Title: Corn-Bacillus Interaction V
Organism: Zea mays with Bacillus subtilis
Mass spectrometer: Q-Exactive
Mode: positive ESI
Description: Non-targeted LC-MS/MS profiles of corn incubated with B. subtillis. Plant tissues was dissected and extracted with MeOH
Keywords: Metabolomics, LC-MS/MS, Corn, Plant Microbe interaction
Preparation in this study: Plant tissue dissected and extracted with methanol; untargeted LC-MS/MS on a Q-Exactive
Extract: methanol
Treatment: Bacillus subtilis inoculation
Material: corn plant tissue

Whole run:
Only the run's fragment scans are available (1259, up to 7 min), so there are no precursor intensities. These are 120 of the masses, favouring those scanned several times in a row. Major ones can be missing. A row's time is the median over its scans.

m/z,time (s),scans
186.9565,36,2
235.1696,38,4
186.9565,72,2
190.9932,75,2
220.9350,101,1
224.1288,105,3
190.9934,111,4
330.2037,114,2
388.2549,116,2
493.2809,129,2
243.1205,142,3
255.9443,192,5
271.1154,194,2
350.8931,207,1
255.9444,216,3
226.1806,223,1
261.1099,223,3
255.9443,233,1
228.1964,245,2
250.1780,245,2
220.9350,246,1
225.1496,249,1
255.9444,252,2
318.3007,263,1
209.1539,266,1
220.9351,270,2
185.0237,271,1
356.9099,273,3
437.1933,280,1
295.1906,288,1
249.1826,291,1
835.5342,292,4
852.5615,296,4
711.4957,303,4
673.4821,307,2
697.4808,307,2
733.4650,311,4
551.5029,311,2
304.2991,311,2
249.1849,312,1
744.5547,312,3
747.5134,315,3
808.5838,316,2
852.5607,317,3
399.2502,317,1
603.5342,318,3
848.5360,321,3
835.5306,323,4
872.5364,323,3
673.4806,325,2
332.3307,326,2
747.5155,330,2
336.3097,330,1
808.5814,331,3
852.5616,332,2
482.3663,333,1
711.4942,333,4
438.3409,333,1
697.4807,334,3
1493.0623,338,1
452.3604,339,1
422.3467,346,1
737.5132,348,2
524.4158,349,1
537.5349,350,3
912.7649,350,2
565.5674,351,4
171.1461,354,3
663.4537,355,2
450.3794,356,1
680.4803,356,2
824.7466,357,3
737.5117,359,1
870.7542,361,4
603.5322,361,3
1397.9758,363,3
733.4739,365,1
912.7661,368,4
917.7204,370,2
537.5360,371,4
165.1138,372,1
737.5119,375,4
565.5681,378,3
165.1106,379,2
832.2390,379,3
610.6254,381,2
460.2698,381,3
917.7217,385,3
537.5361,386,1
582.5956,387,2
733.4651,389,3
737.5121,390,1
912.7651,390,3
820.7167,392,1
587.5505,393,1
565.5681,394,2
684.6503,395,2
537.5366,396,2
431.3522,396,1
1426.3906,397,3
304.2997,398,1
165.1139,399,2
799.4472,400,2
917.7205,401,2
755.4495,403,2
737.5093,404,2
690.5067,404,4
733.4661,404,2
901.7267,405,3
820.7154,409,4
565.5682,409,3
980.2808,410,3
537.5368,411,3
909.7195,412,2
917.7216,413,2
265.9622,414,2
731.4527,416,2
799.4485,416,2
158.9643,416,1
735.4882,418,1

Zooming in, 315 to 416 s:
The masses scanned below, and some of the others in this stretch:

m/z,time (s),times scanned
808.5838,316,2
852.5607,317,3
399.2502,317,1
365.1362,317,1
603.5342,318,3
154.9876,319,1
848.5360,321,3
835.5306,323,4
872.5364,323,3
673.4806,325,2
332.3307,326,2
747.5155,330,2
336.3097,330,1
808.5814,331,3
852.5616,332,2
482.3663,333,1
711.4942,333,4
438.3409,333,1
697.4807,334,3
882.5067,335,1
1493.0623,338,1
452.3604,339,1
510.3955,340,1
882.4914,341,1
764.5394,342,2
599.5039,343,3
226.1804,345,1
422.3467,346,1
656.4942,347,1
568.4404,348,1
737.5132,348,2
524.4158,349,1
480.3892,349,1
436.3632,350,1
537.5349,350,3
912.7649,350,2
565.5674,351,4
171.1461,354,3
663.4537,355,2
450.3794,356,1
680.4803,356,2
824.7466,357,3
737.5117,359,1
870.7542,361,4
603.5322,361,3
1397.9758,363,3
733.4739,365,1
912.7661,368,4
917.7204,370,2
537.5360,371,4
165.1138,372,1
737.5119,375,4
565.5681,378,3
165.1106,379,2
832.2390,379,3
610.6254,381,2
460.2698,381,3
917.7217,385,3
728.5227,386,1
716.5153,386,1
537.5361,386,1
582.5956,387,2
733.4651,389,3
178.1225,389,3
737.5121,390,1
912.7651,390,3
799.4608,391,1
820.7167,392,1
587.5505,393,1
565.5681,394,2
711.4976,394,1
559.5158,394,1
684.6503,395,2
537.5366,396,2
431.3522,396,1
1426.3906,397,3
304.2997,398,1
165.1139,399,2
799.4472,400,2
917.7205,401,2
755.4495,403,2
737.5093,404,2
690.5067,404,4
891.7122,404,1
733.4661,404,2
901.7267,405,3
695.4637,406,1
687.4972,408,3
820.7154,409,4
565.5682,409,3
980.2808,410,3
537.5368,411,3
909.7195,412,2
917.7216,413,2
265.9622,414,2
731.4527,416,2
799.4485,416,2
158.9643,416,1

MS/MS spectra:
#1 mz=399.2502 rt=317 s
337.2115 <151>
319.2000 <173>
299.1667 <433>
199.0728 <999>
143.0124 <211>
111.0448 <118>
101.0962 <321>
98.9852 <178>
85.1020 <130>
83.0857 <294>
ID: [M+H]+ of C18H39O7P, probably Tri(butoxyethyl)phosphate, CCCCOCCOP(=O)(OCCOCCCC)OCCOCCCC. Estimated probability 0.73. Likely class: Organic phosphoric acids and derivatives.
Structure candidates for C18H39O7P [M+H]+, most likely first: 0.73 Tri(butoxyethyl)phosphate, CCCCOCCOP(=O)(OCCOCCCC)OCCOCCCC | 0.04 tris(6-hydroxyhexyl) phosphate, O=P(OCCCCCCO)(OCCCCCCO)OCCCCCCO | 0.23 other
Annotated peaks: m/z 199.0728 C6H16O5P+ | m/z 111.0448 C6H7O2+ | m/z 101.0962 C6H13O+ | m/z 85.1020 C6H13+ | m/z 83.0857 C6H11+

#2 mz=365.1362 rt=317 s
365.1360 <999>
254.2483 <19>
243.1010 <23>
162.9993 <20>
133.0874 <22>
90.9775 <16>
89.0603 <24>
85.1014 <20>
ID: [M+Na]+ of C20H22O5; a weak lead is Di(propylene glycol) dibenzoate, CC(COCC(C)OC(=O)c1ccccc1)OC(=O)c1ccccc1 or something close to it. This ion alone may not settle the call. Estimated probability 0.64.
Annotated peaks: m/z 365.1360 C20H22NaO5+ (precursor) | m/z 243.1010 C15H15O3+ | m/z 162.9993 C6H4NaO4+ | m/z 85.1014 C6H13+

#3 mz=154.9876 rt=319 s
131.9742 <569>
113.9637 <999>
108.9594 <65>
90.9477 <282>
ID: Reads as inorganic or metal-containing ion. Estimated probability 0.80.

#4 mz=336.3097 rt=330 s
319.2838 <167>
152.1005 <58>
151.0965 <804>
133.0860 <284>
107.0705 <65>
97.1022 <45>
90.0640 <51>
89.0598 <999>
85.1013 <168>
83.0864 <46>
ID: Likely Triethylene Glycol Monododecyl Ether, CCCCCCCCCCCCOCCOCCOCCO or a close isomer (C18H38O4, [M+NH4]+). Estimated probability 0.72. Likely class: Organooxygen compounds.
Annotated peaks: m/z 319.2838 C18H39O4+ | m/z 151.0965 C6H15O4+ | m/z 107.0705 C4H11O3+ | m/z 97.1022 C7H13+ | m/z 85.1013 C6H13+ | m/z 83.0864 C6H11+

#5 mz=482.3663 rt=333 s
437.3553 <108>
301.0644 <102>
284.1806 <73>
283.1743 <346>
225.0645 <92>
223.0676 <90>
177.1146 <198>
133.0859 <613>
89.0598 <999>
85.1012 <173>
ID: Likely formula C24H48O8 ([M+NH4]+, ion C24H52NO8+). Estimated probability 0.82. Likely class: Carboxylic acids and derivatives.
Annotated peaks: m/z 283.1743 C12H27O7+ | m/z 177.1146 C11H15NO+• | m/z 133.0859 C6H13O3+ | m/z 89.0598 C4H9O2+ | m/z 85.1012 C6H13+

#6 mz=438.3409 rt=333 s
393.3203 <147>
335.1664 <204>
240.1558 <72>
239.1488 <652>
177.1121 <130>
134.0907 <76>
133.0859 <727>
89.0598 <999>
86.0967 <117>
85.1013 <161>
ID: Ion formula probably C22H48NO7+. Estimated probability 0.53.
Annotated peaks: m/z 393.3203 C21H45O6+ | m/z 239.1488 C10H23O6+ | m/z 177.1121 C8H17O4+ | m/z 133.0859 C6H13O3+ | m/z 89.0598 C4H9O2+ | m/z 85.1013 C6H13+

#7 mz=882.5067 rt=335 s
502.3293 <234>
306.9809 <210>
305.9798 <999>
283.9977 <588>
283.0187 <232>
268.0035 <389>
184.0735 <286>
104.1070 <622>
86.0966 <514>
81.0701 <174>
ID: Fragments with one fitting formula: 104.1070 C5H14NO+, 86.0966 C5H12N+, 81.0701 C6H9+. Commonly read as 104.1070 (choline), though other structures fit. No confident formula. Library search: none.

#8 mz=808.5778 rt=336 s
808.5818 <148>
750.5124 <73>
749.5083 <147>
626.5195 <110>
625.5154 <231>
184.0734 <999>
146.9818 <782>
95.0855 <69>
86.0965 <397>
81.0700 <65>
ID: Ion formula probably C44H84NNaO8P+. Estimated probability 0.77. Likely class: Glycerophospholipids.
Annotated peaks: m/z 808.5818 C44H84NNaO8P+ (precursor) | m/z 749.5083 C41H75NaO8P+ | m/z 146.9818 C2H5NaO4P+ | m/z 95.0855 C7H11+ | m/z 86.0965 C5H12N+ | m/z 81.0700 C6H9+

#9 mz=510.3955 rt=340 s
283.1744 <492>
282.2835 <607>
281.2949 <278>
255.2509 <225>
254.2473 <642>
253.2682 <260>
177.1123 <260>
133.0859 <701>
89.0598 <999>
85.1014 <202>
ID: Fragments with one fitting formula: 89.0598 C4H9O2+, 85.1014 C6H13+. Commonly read as 89.0598 (polyethylene glycol unit), though other structures fit. No confident formula. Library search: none.

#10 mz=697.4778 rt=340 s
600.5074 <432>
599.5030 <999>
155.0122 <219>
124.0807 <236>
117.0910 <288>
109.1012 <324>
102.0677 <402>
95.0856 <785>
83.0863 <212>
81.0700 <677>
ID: Tentatively the lipid PA 36:4 (C39H69O8P, [M+H]+). Estimated probability 0.55.
Annotated peaks: m/z 599.5030 C39H67O4+ | m/z 117.0910 C6H13O2+ | m/z 109.1012 C8H13+ | m/z 95.0856 C7H11+ | m/z 83.0863 C6H11+ | m/z 81.0700 C6H9+

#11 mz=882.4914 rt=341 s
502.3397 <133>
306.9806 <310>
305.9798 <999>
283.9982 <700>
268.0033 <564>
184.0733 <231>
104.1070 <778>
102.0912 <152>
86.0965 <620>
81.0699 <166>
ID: Fragments with one fitting formula: 104.1070 C5H14NO+, 86.0965 C5H12N+, 81.0699 C6H9+. Commonly read as 104.1070 (choline), though other structures fit. No confident formula. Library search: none.

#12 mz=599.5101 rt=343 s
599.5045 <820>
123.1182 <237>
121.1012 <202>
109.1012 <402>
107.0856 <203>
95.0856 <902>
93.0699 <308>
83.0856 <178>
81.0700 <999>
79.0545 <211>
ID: Fragments with one fitting formula: 121.1012 C9H13+, 109.1012 C8H13+, 107.0856 C8H11+, 95.0856 C7H11+, 93.0699 C7H9+, 83.0856 C6H11+, 81.0700 C6H9+, 79.0545 C6H7+. No confident formula. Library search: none.

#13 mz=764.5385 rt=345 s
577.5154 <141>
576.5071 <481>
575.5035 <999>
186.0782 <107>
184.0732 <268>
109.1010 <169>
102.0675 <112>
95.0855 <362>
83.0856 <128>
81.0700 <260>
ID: Fragments with one fitting formula: 109.1010 C8H13+, 95.0855 C7H11+, 83.0856 C6H11+, 81.0700 C6H9+. No confident formula. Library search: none.

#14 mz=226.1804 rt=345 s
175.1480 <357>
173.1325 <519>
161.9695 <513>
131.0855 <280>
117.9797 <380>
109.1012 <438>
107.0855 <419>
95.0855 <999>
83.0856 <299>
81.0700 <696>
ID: The ion is C13H24NO2+. This scan alone may not settle the call. Estimated probability 0.93.
Annotated peaks: m/z 173.1325 C13H17+ | m/z 131.0855 C10H11+ | m/z 109.1012 C8H13+ | m/z 107.0855 C8H11+ | m/z 95.0855 C7H11+ | m/z 83.0856 C6H11+ | m/z 81.0700 C6H9+

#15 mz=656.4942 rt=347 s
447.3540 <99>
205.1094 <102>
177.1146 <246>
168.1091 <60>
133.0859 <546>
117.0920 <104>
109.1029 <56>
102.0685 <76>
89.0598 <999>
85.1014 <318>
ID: Ion formula probably C33H70NO11+. Estimated probability 0.83.
Annotated peaks: m/z 205.1094 C12H15NO2+• | m/z 177.1146 C11H15NO+• | m/z 133.0859 C6H13O3+ | m/z 117.0920 C6H13O2+ | m/z 89.0598 C4H9O2+ | m/z 85.1014 C6H13+

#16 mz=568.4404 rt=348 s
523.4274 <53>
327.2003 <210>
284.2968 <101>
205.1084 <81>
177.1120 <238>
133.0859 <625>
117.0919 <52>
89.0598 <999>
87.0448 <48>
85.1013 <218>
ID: Ion formula probably C29H62NO9+. Estimated probability 0.68.
Annotated peaks: m/z 327.2003 C14H31O8+ | m/z 205.1084 C9H17O5+ | m/z 177.1120 C8H17O4+ | m/z 133.0859 C6H13O3+ | m/z 117.0919 C6H13O2+ | m/z 89.0598 C4H9O2+ | m/z 87.0448 C4H7O2+ | m/z 85.1013 C6H13+

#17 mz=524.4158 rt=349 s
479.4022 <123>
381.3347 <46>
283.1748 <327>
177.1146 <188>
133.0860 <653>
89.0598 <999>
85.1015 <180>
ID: Likely formula C27H54O8 ([M+NH4]+, ion C27H58NO8+). Estimated probability 0.74.
Annotated peaks: m/z 381.3347 C24H45O3+ | m/z 283.1748 C12H27O7+ | m/z 85.1015 C6H13+

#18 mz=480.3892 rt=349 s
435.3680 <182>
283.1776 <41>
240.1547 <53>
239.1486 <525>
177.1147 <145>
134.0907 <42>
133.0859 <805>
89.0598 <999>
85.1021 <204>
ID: Ion formula probably C25H54NO7+. Estimated probability 0.66.
Annotated peaks: m/z 435.3680 C24H51O6+ | m/z 239.1486 C10H23O6+ | m/z 85.1021 C6H13+

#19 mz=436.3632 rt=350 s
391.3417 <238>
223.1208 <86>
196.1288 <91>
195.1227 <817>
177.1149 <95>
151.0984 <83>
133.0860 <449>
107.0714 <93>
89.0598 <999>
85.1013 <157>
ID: Likely formula C23H46O6 ([M+NH4]+, ion C23H50NO6+). Estimated probability 0.81. Likely class: Carboxylic acids and derivatives.
Structure candidates for C23H46O6 [M+NH4]+, most likely first: 0.14 CCCCCCCCCCCCCCOCCOCCOCCOCCOC=O (in silico) | 0.86 other
Annotated peaks: m/z 391.3417 C22H47O5+ | m/z 195.1227 C8H19O5+ | m/z 85.1013 C6H13+

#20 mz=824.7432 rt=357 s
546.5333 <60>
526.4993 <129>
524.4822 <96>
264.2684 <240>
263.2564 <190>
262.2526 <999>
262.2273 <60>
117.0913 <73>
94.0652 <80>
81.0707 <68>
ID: Fragments with one fitting formula: 117.0913 C6H13O2+, 94.0652 C6H8N+, 81.0707 C6H9+. No confident formula. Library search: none.

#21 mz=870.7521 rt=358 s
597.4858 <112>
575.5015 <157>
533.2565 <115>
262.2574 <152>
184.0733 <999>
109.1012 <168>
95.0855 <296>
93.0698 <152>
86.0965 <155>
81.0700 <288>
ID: Fragments with one fitting formula: 109.1012 C8H13+, 95.0855 C7H11+, 93.0698 C7H9+, 86.0965 C5H12N+, 81.0700 C6H9+. No confident formula. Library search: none.

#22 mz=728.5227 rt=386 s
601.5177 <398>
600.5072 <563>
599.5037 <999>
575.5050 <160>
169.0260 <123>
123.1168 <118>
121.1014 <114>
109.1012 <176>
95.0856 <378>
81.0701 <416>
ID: Likely CCCCCC=CCC=CCCCCCCCC(=O)OCC(COP(=O)(O)OC)OC(=O)CCCCCCCC=CCC=CCCCCC or a close isomer (C40H71O8P, [M+NH4]+). Estimated probability 0.71.
Annotated peaks: m/z 601.5177 C39H69O4+ | m/z 599.5037 C39H67O4+ | m/z 575.5050 C37H67O4+ | m/z 169.0260 C4H10O5P+ | m/z 123.1168 C9H15+ | m/z 121.1014 C9H13+ | m/z 109.1012 C8H13+ | m/z 95.0856 C7H11+ | m/z 81.0701 C6H9+

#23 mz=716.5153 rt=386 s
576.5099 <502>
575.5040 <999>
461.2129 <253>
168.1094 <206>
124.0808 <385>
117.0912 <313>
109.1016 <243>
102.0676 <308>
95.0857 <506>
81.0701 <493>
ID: Fragments with one fitting formula: 117.0912 C6H13O2+, 109.1016 C8H13+, 95.0857 C7H11+, 81.0701 C6H9+. No confident formula. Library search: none.

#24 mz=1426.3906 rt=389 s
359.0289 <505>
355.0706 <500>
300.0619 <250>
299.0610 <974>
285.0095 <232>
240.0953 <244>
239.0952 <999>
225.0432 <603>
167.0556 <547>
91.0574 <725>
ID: Reads as siloxane background ion. Estimated probability 0.95.

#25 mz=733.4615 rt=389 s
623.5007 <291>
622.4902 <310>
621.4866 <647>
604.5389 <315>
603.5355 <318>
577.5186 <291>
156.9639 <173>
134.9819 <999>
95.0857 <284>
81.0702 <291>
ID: Fragments with one fitting formula: 95.0857 C7H11+, 81.0702 C6H9+. No confident formula. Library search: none.

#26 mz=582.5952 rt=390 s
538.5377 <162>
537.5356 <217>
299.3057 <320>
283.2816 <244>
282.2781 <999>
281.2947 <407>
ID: Likely N-[2-(hexadecanoylamino)ethyl]octadecanamide, CCCCCCCCCCCCCCCCCC(=O)NCCNC(=O)CCCCCCCCCCCCCCC or a close isomer (C36H72N2O2, [M+NH4]+). Estimated probability 0.71.
Annotated peaks: m/z 537.5356 C34H69N2O2+ | m/z 299.3057 C18H39N2O+ | m/z 282.2781 C18H36NO+ | m/z 281.2947 C18H37N2+

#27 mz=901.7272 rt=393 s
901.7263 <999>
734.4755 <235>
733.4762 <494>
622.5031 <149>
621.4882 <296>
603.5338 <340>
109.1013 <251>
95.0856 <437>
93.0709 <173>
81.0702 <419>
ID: The ion is C57H98NaO6+. This scan alone may not settle the call. Estimated probability 0.91.
Annotated peaks: m/z 901.7263 C57H98NaO6+ (precursor) | m/z 109.1013 C8H13+ | m/z 95.0856 C7H11+ | m/z 93.0709 C7H9+ | m/z 81.0702 C6H9+

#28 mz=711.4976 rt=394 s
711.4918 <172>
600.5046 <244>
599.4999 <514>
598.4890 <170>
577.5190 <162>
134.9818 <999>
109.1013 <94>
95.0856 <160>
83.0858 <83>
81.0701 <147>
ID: Likely formula C38H73O8P ([M+Na]+, ion C38H73NaO8P+). Estimated probability 0.85.
Structure candidates for C38H73O8P [M+Na]+, most likely first: 0.20 CCCCCCCCC=CCCCCCCCC(=O)OC(COC(=O)CCCCCCCCCCCCCCC)COP(=O)(O)OC | 0.07 CCCCCCCCCC=CCCCCCCCC(=O)OC(COC(=O)CCCCCCCCCCCCCC)COP(=O)(O)OC | 0.73 other
Annotated peaks: m/z 711.4918 C38H73NaO8P+ (precursor) | m/z 599.4999 C37H68NaO4+ | m/z 134.9818 CH5NaO4P+ | m/z 109.1013 C8H13+ | m/z 95.0856 C7H11+ | m/z 83.0858 C6H11+ | m/z 81.0701 C6H9+

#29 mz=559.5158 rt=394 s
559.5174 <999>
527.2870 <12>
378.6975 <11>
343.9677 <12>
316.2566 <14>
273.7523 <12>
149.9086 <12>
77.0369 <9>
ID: The ion is C34H68N2NaO2+. This ion alone may not settle the call.

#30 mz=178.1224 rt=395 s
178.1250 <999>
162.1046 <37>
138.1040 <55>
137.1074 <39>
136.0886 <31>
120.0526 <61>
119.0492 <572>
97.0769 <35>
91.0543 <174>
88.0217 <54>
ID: Neutral losses: C3H9N to 119.0492. Tentative formulas, best first: C11H16NO+, score 0.60. The first would be C11H15NO as [M+H]+. Assuming C11H16NO+: fragment formulas: 119.0492 C8H7O+, 91.0543 C7H7+. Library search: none.

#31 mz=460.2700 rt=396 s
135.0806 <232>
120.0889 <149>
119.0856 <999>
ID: Fragments with one fitting formula: 119.0856 C9H11+. No confident formula. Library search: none.

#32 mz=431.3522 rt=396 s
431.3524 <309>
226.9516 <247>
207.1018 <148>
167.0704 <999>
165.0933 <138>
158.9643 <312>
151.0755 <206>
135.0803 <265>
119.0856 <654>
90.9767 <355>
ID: Ion formula probably C28H47O3+. This scan alone may not settle the call. Estimated probability 0.76.
Structure candidates for C28H46O3 [M+H]+, most likely first: 0.10 CC(=CCC1=C(O)C(C)=C(C)C(=O)C1=O)CCCC(C)CCCC(C)CCCC(C)C | 0.09 CC1=C(C)C2=C(CCC(C)(CCCC(C)CCCC(C)CCCC(C)C)O2)C(=O)C1=O | 0.81 other
Annotated peaks: m/z 431.3524 C28H47O3+ (precursor) | m/z 207.1018 C12H15O3+ | m/z 167.0704 C9H11O3+ | m/z 151.0755 C9H11O2+ | m/z 135.0803 C9H11O+ | m/z 119.0856 C9H11+

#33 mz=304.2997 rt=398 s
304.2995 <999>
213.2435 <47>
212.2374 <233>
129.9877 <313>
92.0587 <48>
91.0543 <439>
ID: [M]+ of C21H38N: Benzododecinium, CCCCCCCCCCCC[N+](C)(C)Cc1ccccc1, or an isomer much like it. Estimated probability 0.90. Likely class: Benzene and substituted derivatives. This scan alone may not settle the call.
Annotated peaks: m/z 304.2995 C21H38N+ (precursor) | m/z 212.2374 C14H30N+ | m/z 91.0543 C7H7+

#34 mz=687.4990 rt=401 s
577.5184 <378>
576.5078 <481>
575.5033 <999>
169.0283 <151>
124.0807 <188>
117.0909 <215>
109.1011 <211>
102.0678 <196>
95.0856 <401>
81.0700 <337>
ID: Likely formula C38H71O8P ([M+H]+, ion C38H72O8P+). Estimated probability 0.84. Likely class: Glycerophospholipids.
Structure candidates for C38H71O8P [M+H]+, most likely first: 0.21 CCCCCC=CCC=CCCCCCCCC(=O)OC(COC(=O)CCCCCCCCCCCCCCC)COP(=O)(O)OC | 0.05 CCCCCCCC=CCCCCCCCC(=O)OCC(COP(=O)(O)OC)OC(=O)CCCCCCCC=CCCCCCCC | 0.74 other
Annotated peaks: m/z 577.5184 C37H69O4+ | m/z 575.5033 C37H67O4+ | m/z 117.0909 C6H13O2+ | m/z 109.1011 C8H13+ | m/z 95.0856 C7H11+ | m/z 81.0700 C6H9+

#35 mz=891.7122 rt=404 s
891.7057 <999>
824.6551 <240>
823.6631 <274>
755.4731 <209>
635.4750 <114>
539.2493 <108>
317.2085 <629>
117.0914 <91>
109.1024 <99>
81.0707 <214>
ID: Fragments with one fitting formula: 117.0914 C6H13O2+, 81.0707 C6H9+. No confident formula. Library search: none.

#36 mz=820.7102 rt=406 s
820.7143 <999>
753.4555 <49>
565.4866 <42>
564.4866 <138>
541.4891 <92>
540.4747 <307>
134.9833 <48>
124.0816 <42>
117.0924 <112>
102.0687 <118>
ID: No confident formula. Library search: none.

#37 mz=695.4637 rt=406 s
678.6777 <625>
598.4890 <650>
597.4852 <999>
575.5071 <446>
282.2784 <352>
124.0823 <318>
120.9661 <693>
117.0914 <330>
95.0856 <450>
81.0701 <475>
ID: Likely formula C37H69O8P ([M+Na]+, ion C37H69NaO8P+).

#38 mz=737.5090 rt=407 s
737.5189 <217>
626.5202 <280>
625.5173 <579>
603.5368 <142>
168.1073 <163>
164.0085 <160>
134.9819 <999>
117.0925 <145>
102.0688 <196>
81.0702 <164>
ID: Ion formula probably C40H75NaO8P+. This ion alone may not settle the call. Estimated probability 0.72.
Annotated peaks: m/z 603.5368 C39H71O4+ | m/z 164.0085 C6H5NaO4+• | m/z 134.9819 CH5NaO4P+ | m/z 81.0702 C6H9+

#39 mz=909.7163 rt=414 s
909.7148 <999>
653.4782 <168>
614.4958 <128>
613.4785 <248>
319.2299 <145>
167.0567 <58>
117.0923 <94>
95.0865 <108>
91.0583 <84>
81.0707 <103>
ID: Ion formula probably C57H97O8+. This scan alone may not settle the call.

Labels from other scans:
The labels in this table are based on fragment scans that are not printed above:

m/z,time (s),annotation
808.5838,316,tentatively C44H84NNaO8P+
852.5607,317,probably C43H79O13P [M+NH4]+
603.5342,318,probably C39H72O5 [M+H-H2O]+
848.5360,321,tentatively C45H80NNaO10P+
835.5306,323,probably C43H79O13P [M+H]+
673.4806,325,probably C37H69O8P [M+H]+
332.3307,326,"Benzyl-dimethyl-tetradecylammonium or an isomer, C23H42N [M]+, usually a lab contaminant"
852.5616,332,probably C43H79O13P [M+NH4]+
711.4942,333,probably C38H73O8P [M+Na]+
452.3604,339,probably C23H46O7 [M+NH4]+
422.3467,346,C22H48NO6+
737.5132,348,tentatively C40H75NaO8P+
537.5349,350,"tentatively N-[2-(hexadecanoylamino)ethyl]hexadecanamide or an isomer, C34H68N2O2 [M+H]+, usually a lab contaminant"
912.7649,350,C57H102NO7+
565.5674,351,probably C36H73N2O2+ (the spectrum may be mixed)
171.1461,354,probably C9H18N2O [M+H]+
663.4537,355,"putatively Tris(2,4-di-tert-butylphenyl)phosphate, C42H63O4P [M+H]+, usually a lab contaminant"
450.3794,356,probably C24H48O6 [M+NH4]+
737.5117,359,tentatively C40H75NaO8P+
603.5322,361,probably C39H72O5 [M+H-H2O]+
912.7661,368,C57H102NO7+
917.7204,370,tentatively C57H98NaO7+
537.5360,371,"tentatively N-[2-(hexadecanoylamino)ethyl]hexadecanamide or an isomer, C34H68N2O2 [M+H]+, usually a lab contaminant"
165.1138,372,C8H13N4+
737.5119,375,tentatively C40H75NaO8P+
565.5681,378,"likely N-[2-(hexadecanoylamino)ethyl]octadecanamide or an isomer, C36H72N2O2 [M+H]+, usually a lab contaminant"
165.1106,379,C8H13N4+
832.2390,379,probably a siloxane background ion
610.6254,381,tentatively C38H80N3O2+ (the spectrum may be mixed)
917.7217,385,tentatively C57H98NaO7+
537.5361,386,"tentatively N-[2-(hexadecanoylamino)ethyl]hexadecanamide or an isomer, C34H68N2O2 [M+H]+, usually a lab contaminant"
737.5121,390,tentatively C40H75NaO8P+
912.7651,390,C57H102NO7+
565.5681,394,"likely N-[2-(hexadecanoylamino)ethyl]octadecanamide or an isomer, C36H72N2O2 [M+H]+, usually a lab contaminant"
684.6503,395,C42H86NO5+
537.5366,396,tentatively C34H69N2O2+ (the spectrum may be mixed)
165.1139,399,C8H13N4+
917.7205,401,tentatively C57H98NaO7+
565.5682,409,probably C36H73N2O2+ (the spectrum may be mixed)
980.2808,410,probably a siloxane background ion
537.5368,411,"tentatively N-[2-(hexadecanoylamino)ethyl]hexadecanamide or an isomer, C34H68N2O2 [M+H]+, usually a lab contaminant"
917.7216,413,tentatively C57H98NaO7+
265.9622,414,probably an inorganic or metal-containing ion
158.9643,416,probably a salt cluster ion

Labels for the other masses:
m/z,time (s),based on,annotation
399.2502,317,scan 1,"likely Tri(butoxyethyl)phosphate, C18H39O7P [M+H]+, usually a lab contaminant"
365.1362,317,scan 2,"tentatively Di(propylene glycol) dibenzoate or an isomer, C20H22O5 [M+Na]+, usually a lab contaminant"
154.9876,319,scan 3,probably an inorganic or metal-containing ion
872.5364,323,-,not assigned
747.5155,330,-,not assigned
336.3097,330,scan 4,"likely Triethylene Glycol Monododecyl Ether or an isomer, C18H38O4 [M+NH4]+, usually a lab contaminant"
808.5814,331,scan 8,tentatively C44H84NNaO8P+
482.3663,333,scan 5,probably C24H48O8 [M+NH4]+
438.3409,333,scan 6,tentatively C22H48NO7+
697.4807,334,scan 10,"tentatively PA 36:4, C39H69O8P [M+H]+"
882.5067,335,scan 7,not assigned
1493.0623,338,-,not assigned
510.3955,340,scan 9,not assigned
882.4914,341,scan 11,not assigned
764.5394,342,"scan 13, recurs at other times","not assigned (perhaps background, or a peak's tail)"
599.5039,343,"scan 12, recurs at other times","not assigned (perhaps background, or a peak's tail)"
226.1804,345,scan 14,probably C13H24NO2+
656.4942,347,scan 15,tentatively C33H70NO11+
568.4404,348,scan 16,"tentatively C29H62NO9+, in a PEG-type series, so probably a contaminant"
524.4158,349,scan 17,"probably C27H54O8 [M+NH4]+, in a PEG-type series, so probably a contaminant"
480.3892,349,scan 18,"tentatively C25H54NO7+, in a PEG-type series, so probably a contaminant"
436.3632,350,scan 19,"probably C23H46O6 [M+NH4]+, in a PEG-type series, so probably a contaminant"
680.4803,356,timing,"probably [M+NH4]+ of the molecule that gives 663.4537 (putatively Tris(2,4-di-tert-butylphenyl)phosphate), usually a lab contaminant"
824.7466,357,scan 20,not assigned
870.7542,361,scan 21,not assigned
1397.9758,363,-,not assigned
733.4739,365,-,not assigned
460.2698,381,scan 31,not assigned
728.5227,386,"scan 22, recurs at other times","likely CCCCCC=CCC=CCCCCCCCC(=O)OCC(COP(=O)(O)OC)OC(=O)CCCCCCCC=CCC=CCCCCC or an isomer, C40H71O8P [M+NH4]+ (perhaps background, or a peak's tail)"
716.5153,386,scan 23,not assigned
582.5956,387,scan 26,"likely N-[2-(hexadecanoylamino)ethyl]octadecanamide or an isomer, C36H72N2O2 [M+NH4]+, usually a lab contaminant"
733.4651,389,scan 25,not assigned
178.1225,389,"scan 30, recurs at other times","not assigned (perhaps background, or a peak's tail)"
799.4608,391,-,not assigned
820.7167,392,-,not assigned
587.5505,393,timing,"probably [M+Na]+ of the molecule that gives 565.5681 (likely N-[2-(hexadecanoylamino)ethyl]octadecanamide or an isomer), usually a lab contaminant"
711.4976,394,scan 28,probably C38H73O8P [M+Na]+
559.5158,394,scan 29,probably C34H68N2NaO2+
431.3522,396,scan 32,tentatively C28H47O3+
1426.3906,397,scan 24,probably a siloxane background ion
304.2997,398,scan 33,"likely Benzododecinium or an isomer, C21H38N [M]+, usually a lab contaminant"
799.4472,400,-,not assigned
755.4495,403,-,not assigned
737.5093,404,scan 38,tentatively C40H75NaO8P+
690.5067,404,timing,probably [M+NH4]+ of the molecule that gives 695.4637 (C37H69O8P)
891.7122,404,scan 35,not assigned
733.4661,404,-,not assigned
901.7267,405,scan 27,probably C57H98NaO6+
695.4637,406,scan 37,probably C37H69O8P [M+Na]+
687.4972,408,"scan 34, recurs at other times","probably C38H71O8P [M+H]+ (perhaps background, or a peak's tail)"
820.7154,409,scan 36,not assigned
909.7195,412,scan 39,tentatively C57H97O8+
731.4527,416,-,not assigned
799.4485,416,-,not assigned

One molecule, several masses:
- At 355 s, 2 masses probably come from one molecule, putatively Tris(2,4-di-tert-butylphenyl)phosphate (C42H63O4P), usually a lab contaminant: 663.4537 [M+H]+ and 680.4803 [M+NH4]+.
- At 394 s, 2 masses probably come from one molecule, likely N-[2-(hexadecanoylamino)ethyl]octadecanamide or an isomer (C36H72N2O2), usually a lab contaminant: 565.5681 [M+H]+ and 587.5505 [M+Na]+.
- At 406 s, 2 masses probably come from one molecule, C37H69O8P: 695.4637 [M+Na]+ and 690.5067 [M+NH4]+.